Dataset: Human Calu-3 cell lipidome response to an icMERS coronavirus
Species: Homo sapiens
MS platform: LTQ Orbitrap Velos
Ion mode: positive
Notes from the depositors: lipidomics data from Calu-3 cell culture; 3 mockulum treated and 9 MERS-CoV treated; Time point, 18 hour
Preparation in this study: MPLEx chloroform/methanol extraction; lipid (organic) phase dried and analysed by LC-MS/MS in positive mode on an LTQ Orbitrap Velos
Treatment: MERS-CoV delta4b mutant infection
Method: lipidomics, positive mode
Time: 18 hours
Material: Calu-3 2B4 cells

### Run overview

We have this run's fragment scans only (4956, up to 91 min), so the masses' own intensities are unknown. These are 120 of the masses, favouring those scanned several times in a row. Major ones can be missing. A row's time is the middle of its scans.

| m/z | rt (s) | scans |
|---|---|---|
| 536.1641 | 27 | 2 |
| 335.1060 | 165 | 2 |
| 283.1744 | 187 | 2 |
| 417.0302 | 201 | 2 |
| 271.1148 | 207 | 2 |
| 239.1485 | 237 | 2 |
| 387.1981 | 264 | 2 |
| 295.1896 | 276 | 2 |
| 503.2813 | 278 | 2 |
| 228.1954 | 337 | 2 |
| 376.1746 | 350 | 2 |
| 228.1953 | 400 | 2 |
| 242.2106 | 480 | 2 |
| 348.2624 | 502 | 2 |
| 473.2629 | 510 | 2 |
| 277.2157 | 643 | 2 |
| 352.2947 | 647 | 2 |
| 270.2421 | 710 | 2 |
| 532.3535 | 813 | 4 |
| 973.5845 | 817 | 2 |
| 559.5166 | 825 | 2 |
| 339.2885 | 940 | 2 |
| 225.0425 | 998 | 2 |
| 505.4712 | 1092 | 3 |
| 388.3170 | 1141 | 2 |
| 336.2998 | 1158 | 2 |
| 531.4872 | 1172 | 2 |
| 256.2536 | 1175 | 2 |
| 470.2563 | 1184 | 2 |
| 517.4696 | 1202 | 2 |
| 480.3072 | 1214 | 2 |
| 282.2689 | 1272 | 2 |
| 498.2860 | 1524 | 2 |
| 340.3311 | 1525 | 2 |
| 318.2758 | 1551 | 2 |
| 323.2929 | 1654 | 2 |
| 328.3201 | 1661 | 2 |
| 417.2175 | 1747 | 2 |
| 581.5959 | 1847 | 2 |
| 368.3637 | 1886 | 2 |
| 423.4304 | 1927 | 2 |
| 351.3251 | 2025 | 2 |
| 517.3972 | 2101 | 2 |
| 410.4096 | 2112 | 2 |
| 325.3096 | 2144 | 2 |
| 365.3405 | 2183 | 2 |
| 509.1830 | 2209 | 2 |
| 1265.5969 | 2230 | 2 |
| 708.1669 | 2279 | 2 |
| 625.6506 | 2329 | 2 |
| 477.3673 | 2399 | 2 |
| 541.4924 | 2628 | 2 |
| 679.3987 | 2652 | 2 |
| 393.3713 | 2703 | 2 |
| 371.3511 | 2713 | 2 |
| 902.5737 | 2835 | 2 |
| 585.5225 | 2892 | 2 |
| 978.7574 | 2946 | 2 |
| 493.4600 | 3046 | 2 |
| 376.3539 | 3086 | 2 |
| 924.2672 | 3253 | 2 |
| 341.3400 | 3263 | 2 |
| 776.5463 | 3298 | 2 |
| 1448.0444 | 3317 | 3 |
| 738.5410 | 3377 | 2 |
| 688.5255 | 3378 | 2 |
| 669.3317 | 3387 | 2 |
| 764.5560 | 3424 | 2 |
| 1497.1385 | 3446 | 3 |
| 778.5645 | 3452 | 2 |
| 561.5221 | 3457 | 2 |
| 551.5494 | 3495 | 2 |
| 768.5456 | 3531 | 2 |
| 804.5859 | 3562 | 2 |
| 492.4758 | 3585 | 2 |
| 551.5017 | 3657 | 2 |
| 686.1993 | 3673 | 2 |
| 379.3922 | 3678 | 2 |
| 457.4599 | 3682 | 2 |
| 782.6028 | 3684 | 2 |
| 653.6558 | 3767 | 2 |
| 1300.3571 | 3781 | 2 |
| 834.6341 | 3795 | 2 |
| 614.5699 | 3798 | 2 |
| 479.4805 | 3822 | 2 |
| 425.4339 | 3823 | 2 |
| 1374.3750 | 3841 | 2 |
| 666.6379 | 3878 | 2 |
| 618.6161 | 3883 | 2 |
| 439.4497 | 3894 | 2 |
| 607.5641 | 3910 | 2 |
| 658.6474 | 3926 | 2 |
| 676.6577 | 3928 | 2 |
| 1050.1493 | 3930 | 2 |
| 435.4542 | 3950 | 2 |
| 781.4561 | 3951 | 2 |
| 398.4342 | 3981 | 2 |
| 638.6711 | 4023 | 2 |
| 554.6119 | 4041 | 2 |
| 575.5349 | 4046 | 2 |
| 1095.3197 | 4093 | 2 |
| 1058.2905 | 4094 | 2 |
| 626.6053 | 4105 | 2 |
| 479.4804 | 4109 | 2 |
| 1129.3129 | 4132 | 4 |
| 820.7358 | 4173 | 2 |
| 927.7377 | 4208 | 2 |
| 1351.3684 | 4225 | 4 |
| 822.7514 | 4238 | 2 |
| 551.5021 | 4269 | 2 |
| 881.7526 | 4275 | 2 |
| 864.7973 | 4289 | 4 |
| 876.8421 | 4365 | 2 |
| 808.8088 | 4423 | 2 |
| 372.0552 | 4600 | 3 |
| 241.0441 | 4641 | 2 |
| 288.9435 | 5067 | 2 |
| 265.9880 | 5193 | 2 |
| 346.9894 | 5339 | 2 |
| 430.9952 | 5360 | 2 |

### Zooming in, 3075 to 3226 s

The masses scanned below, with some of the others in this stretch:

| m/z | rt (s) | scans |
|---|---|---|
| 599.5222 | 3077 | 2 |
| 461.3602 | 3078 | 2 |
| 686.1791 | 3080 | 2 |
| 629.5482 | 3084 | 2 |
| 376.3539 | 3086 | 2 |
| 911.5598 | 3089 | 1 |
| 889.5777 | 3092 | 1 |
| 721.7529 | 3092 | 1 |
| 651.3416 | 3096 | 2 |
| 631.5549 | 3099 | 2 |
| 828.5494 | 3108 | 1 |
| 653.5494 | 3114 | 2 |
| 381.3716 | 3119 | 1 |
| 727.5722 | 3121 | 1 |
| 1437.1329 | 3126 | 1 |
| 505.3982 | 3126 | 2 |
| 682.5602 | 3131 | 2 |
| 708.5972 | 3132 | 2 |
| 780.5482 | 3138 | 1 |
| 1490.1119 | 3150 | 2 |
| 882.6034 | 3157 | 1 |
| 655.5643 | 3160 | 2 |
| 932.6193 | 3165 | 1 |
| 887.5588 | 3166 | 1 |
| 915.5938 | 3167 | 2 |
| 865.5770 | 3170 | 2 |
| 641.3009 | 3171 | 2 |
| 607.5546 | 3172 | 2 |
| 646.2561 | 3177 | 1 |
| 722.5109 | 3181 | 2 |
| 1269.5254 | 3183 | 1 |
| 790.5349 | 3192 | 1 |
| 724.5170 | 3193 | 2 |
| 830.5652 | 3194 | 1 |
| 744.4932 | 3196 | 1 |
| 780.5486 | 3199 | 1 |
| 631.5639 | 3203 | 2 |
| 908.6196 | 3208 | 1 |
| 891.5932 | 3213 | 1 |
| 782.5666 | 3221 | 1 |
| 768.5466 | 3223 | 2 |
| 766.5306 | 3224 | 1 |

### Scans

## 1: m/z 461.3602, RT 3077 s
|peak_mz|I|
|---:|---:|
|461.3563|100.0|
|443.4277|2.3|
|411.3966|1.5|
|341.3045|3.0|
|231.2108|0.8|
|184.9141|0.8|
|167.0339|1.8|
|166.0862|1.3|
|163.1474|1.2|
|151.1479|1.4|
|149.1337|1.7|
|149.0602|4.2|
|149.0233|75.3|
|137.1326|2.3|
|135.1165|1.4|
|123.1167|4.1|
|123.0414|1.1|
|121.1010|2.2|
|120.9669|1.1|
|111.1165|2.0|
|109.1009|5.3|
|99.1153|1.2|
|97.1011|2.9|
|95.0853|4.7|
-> Ranked ion formulas (unconfirmed): C29H49O4+ 0.81. If C29H49O4+: assigned product ions: 341.3045 C21H41O3+, 149.0602 C9H9O2+, 149.0233 C8H5O3+, 123.1167 C9H15+, 109.1009 C8H13+, 95.0853 C7H11+.

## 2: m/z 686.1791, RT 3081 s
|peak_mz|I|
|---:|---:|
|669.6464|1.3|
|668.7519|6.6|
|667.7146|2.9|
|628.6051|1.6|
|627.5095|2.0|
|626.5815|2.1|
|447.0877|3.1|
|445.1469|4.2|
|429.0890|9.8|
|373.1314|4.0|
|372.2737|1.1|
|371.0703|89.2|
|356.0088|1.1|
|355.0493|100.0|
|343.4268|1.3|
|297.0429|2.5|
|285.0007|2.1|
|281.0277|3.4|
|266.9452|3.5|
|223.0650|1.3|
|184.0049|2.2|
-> Likely siloxane background ion. This scan alone may not settle the call.

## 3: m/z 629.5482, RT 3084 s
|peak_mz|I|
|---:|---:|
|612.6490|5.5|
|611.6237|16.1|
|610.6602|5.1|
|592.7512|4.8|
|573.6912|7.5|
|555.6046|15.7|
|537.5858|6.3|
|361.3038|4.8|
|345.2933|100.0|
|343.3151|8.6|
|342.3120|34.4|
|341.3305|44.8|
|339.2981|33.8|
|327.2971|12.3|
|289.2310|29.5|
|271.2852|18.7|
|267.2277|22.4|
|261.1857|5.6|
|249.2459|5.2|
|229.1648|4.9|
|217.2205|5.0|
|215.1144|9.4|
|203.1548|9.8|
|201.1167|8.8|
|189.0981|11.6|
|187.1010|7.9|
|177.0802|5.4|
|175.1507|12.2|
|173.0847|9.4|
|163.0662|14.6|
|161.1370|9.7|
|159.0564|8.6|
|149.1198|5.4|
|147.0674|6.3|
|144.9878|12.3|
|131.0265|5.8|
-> Ion formula probably C41H73O4+. Some main peaks are unassigned, so the spectrum may be mixed.

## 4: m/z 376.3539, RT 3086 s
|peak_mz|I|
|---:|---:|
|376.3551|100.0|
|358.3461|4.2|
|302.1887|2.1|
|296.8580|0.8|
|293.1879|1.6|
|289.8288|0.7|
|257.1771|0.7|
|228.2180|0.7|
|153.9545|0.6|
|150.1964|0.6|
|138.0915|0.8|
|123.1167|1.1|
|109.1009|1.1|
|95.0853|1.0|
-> Mass differences fit H2O to 358.3461. Low-mass fragments fit 138.0915 C8H12NO+, 123.1167 C9H15+, 109.1009 C8H13+, 95.0853 C7H11+.

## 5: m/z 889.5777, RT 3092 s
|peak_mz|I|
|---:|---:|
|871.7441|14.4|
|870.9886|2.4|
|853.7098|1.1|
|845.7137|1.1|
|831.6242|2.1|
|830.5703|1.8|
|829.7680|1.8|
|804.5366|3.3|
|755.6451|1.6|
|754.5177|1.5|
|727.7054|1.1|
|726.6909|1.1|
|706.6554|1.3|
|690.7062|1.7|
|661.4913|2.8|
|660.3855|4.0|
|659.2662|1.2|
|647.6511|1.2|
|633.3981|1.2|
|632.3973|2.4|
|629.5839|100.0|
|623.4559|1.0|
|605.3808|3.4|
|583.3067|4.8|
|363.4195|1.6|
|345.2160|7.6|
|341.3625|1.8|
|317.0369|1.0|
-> The ion is C47H86O13P+. This scan alone may not settle the call.

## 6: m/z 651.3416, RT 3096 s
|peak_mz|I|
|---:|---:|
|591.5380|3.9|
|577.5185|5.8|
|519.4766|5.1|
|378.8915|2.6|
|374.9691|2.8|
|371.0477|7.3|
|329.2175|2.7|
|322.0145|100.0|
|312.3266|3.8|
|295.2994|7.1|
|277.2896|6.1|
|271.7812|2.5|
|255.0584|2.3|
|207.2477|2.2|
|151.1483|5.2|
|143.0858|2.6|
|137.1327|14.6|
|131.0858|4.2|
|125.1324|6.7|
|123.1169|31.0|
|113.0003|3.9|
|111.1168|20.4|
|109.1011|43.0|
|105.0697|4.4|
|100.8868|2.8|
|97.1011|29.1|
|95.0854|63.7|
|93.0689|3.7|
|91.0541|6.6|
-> Ranked ion formulas (unconfirmed): C40H47N2O6+ 0.15. Low-mass fragments fit 151.1483 C11H19+, 137.1327 C10H17+, 125.1324 C9H17+, 123.1169 C9H15+, 111.1168 C8H15+, 109.1011 C8H13+, 97.1011 C7H13+, 95.0854 C7H11+, 91.0541 C7H7+.

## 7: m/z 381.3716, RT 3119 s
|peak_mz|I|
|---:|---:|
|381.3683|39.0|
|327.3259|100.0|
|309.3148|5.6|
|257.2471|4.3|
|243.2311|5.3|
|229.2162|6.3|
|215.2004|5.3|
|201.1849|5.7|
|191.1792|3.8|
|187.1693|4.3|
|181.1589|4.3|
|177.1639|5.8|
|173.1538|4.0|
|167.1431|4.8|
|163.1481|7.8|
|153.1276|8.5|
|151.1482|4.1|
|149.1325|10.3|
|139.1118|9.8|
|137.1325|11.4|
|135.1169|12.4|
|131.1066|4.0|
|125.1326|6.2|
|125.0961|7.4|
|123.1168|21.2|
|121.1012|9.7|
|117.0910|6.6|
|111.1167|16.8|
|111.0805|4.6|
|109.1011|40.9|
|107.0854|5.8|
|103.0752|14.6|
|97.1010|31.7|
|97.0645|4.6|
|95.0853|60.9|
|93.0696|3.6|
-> The ion is C25H49O2+.
Peak assignments: 327.3259: C21H43O2+ loss of C4H6; 309.3148: C21H41O+ loss of C4H8O; 257.2471: C16H33O2+ loss of C9H16; 243.2311: C15H31O2+ loss of C10H18; 229.2162: C14H29O2+ loss of C11H20; 215.2004: C13H27O2+ loss of C12H22; 201.1849: C12H25O2+ loss of C13H24; 187.1693: C11H23O2+ loss of C14H26; 181.1589: C12H21O+; 177.1639: C13H21+; 173.1538: C10H21O2+; 167.1431: C11H19O+; 163.1481: C12H19+; 153.1276: C10H17O+; 151.1482: C11H19+; 149.1325: C11H17+; 139.1118: C9H15O+; 137.1325: C10H17+; 135.1169: C10H15+; 125.1326: C9H17+; 125.0961: C8H13O+; 123.1168: C9H15+; 121.1012: C9H13+; 117.0910: C6H13O2+; 111.1167: C8H15+; 111.0805: C7H11O+; 109.1011: C8H13+; 107.0854: C8H11+; 103.0752: C5H11O2+; 97.1010: C7H13+; 97.0645: C6H9O+; 95.0853: C7H11+

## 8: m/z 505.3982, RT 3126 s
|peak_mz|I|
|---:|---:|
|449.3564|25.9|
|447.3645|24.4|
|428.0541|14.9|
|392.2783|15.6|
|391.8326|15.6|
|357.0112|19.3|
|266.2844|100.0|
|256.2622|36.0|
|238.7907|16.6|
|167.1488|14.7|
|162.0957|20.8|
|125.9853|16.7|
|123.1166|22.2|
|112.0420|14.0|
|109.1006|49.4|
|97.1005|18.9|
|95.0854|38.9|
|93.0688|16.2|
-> Ion formula probably C30H53N2O4+.
Peak assignments: 392.2783: C23H38NO4+ loss of C7H15N; 266.2844: C18H36N+; 123.1166: C9H15+; 109.1006: C8H13+; 97.1005: C7H13+; 95.0854: C7H11+

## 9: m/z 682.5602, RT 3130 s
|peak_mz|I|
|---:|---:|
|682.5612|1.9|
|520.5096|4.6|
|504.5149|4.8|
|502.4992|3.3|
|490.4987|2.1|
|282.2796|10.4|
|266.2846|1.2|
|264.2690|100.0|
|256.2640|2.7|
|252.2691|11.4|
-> Likely the lipid HexCer 34:1;O2 (C40H77NO8, [M+H-H2O]+).
Peak assignments: 682.5612: C40H76NO7+ precursor; 520.5096: C34H66NO2+ loss of C6H10O5; 504.5149: C34H66NO+ loss of C6H10O6; 282.2796: C18H36NO+; 264.2690: C18H34N+; 252.2691: C17H34N+

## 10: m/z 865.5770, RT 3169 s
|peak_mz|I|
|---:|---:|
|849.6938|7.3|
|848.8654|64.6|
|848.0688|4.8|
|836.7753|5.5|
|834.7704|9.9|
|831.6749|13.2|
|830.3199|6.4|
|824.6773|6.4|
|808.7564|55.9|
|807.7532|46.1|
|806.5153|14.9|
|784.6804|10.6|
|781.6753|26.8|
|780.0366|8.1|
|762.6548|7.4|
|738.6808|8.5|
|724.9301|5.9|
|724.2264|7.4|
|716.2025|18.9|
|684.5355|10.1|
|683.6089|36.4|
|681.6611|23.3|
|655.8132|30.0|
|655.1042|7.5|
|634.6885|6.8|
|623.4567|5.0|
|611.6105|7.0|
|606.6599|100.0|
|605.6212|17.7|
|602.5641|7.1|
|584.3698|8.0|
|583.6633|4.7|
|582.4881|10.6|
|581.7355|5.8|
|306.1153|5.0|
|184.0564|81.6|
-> Ion formula probably C45H86O13P+. Another ion of the same compound would help confirm this. Some main peaks are unassigned, so the spectrum may be mixed.

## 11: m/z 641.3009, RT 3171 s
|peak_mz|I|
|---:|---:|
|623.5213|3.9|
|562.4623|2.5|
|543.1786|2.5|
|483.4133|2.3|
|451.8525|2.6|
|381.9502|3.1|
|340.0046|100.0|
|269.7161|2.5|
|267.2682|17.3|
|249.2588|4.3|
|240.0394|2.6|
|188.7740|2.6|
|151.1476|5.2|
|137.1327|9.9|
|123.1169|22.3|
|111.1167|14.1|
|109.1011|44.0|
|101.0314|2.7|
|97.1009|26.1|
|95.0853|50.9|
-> Low-mass fragments fit 151.1476 C11H19+, 137.1327 C10H17+, 123.1169 C9H15+, 111.1167 C8H15+, 109.1011 C8H13+, 97.1009 C7H13+, 95.0853 C7H11+.

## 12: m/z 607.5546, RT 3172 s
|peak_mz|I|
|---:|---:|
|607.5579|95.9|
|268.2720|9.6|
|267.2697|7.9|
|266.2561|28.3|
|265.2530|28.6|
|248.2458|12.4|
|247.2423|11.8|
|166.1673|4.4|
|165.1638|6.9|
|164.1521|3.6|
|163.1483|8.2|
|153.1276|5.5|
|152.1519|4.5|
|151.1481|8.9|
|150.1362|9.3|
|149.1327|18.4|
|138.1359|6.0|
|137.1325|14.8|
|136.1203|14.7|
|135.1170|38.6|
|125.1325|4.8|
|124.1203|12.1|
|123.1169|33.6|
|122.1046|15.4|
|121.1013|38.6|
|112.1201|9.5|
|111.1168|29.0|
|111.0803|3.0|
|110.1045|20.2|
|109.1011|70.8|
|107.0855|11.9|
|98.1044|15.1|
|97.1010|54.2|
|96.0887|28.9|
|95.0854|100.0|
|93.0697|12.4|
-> Ranked ion formulas (unconfirmed): C41H71N2O+ 0.14. Low-mass fragments fit 165.1638 C12H21+, 163.1483 C12H19+, 153.1276 C10H17O+, 151.1481 C11H19+, 149.1327 C11H17+, 137.1325 C10H17+, 135.1170 C10H15+, 123.1169 C9H15+, 121.1013 C9H13+, 111.1168 C8H15+, 109.1011 C8H13+, 107.0855 C8H11+, 97.1010 C7H13+, 95.0854 C7H11+, 93.0697 C7H9+.

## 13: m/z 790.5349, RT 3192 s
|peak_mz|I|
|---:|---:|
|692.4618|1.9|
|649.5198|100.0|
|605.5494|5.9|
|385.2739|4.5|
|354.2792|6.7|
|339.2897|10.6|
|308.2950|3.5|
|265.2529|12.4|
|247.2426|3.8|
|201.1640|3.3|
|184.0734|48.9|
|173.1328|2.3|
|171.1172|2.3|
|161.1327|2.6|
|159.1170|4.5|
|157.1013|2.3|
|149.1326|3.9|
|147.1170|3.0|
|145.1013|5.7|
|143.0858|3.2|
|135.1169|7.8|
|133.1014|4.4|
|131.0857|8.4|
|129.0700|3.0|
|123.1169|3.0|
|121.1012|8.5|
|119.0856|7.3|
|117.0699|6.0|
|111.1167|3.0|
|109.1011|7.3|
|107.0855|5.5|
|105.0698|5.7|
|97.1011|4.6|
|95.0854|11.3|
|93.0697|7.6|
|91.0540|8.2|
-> The ion is C45H77NO8P+. Likely class: Glycerophospholipids.
Peak assignments: 649.5198: C43H69O4+ loss of C2H8NO4P; 605.5494: C39H73O4+ loss of C6H4NO4P; 385.2739: C25H37O3+; 354.2792: C24H36NO+; 339.2897: C21H39O3+; 265.2529: C18H33O+; 184.0734: C5H15NO4P+; 159.1170: C12H15+; 145.1013: C11H13+; 135.1169: C10H15+; 133.1014: C10H13+; 131.0857: C10H11+; 121.1012: C9H13+; 119.0856: C9H11+; 117.0699: C9H9+; 109.1011: C8H13+; 107.0855: C8H11+; 105.0698: C8H9+; 97.1011: C7H13+; 95.0854: C7H11+; 93.0697: C7H9+; 91.0540: C7H7+

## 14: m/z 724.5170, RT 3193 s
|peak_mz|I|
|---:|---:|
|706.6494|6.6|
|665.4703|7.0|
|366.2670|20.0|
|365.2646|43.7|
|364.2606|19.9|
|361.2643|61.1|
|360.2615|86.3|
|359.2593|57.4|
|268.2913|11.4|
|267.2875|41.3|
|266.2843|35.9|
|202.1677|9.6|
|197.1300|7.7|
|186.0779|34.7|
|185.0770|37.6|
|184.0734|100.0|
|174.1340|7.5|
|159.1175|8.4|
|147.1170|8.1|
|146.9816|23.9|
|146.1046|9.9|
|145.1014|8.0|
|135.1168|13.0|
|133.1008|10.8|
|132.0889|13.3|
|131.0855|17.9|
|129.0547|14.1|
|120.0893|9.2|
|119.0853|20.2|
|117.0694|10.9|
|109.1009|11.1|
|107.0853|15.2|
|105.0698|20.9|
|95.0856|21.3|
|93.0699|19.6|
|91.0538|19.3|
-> Ion formula probably C41H73NO7P+. Likely class: Glycerophospholipids. The selected precursor is its M+2 isotope peak.

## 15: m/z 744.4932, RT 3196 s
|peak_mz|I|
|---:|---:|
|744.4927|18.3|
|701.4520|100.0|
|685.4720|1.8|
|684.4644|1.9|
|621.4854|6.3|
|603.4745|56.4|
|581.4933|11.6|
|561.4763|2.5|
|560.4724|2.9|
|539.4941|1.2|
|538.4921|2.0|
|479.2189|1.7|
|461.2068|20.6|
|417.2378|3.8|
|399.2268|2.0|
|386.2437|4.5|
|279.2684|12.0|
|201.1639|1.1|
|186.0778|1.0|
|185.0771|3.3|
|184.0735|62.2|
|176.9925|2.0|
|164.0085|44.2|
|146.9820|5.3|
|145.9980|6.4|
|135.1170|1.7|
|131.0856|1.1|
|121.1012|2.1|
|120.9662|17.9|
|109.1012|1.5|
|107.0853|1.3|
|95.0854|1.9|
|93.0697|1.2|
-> The ion is C41H72NNaO7P+. Likely class: Glycerophospholipids.
Peak assignments: 744.4927: C41H72NNaO7P+ precursor; 701.4520: C39H67NaO7P+ loss of C2H5N; 603.4745: C39H64NaO3+ loss of C2H8NO4P; 461.2068: C23H35NaO6P+; 386.2437: C18H38NNaO4P+; 279.2684: C19H35O+; 164.0085: C2H8NNaO4P+; 146.9820: C2H5NaO4P+; 145.9980: C2H6NNaO3P+

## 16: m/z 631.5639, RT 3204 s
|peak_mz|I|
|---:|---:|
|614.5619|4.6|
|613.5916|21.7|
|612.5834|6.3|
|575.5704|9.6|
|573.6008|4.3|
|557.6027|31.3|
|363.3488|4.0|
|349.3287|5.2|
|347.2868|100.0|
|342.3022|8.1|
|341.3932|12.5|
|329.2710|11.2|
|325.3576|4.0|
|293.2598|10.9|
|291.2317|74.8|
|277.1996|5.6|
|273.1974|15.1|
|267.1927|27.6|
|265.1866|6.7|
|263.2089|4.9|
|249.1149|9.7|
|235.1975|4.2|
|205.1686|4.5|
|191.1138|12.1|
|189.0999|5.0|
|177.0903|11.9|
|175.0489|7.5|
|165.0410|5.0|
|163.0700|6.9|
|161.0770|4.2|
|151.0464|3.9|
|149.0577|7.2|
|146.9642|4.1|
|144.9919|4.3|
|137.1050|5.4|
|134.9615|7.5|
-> The ion is C41H75O4+. This scan alone may not settle the call. Some main peaks are unassigned, so the spectrum may be mixed.

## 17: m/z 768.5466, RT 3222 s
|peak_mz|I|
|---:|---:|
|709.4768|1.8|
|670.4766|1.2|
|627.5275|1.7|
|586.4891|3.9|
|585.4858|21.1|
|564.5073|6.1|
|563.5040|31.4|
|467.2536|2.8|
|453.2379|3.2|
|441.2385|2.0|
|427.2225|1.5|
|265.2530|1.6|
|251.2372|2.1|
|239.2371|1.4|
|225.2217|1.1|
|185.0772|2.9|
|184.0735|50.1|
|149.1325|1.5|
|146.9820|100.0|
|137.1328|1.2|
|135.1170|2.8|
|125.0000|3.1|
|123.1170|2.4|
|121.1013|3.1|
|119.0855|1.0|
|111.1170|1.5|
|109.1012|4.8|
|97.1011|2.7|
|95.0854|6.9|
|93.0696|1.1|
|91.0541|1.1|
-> Likely formula C41H80NO8P ([M+Na]+, ion C41H80NNaO8P+). Likely class: Glycerophospholipids.
Peak assignments: 146.9820: C2H5NaO4P+; 109.1012: C8H13+; 95.0854: C7H11+

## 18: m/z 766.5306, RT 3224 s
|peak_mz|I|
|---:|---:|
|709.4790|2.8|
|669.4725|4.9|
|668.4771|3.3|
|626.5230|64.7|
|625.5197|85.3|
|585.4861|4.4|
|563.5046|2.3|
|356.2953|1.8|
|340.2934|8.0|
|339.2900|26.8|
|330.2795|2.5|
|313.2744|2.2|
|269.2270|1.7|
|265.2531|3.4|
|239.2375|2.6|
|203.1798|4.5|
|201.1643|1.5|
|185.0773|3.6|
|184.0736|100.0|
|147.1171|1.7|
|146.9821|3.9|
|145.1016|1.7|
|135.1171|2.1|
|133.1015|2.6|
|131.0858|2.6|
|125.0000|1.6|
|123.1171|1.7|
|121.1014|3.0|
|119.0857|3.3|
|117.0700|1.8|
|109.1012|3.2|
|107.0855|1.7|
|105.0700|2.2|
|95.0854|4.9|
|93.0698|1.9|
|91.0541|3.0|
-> Likely formula C43H76NO8P ([M+H]+, ion C43H77NO8P+).
Peak assignments: 625.5197: C41H69O4+ loss of C2H8NO4P; 585.4861: C38H65O4+ loss of C5H12NO4P; 339.2900: C21H39O3+; 203.1798: C15H23+; 184.0736: C5H15NO4P+; 95.0854: C7H11+

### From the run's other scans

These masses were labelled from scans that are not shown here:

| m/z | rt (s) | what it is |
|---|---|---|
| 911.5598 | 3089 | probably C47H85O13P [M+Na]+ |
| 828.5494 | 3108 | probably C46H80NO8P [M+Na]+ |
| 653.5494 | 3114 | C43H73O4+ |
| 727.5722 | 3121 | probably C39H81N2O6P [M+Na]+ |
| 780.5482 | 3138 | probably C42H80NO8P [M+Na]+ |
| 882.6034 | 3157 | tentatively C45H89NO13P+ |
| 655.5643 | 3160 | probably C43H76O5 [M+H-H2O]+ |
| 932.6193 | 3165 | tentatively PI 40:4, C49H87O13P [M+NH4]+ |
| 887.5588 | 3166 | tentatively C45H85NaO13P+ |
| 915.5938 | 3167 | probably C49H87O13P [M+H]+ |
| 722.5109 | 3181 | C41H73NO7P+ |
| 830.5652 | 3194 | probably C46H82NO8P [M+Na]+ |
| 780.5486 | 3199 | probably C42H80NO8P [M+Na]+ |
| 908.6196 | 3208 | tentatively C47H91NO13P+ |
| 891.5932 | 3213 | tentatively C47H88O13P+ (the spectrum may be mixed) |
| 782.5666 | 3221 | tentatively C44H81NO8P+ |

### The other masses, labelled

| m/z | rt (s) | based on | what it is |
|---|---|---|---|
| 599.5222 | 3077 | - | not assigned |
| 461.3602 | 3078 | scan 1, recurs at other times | not assigned (perhaps background, or a peak's tail) |
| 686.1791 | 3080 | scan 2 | probably a siloxane background ion |
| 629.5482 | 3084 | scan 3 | tentatively C41H73O4+ (the spectrum may be mixed) |
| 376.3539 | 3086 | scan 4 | not assigned |
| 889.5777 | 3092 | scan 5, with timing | probably [M+H]+ of the molecule that gives 911.5598 (C47H85O13P) |
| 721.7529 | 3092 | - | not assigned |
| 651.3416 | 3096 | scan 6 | not assigned |
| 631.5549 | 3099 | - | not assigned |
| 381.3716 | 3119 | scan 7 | C25H49O2+ |
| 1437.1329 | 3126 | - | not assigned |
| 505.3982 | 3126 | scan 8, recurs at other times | tentatively C30H53N2O4+ (perhaps background, or a peak's tail) |
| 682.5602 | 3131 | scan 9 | likely HexCer 34:1;O2, C40H77NO8 [M+H-H2O]+ |
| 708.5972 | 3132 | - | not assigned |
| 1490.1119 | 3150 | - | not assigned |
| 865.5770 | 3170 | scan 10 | tentatively C45H86O13P+ (the spectrum may be mixed) |
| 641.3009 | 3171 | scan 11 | not assigned |
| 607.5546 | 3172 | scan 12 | not assigned |
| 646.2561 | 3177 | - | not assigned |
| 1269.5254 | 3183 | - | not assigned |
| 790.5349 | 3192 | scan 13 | C45H77NO8P+ |
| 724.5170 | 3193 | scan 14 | perhaps an isotope peak of C41H73NO7P+ |
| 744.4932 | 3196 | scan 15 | C41H72NNaO7P+ |
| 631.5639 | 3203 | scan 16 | probably C41H75O4+ (the spectrum may be mixed) |
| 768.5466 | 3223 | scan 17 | probably C41H80NO8P [M+Na]+ |
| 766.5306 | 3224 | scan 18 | probably C43H76NO8P [M+H]+ |

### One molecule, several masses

- At 3089 s, 2 masses probably come from one molecule, C47H85O13P: 911.5598 [M+Na]+ and 889.5777 [M+H]+.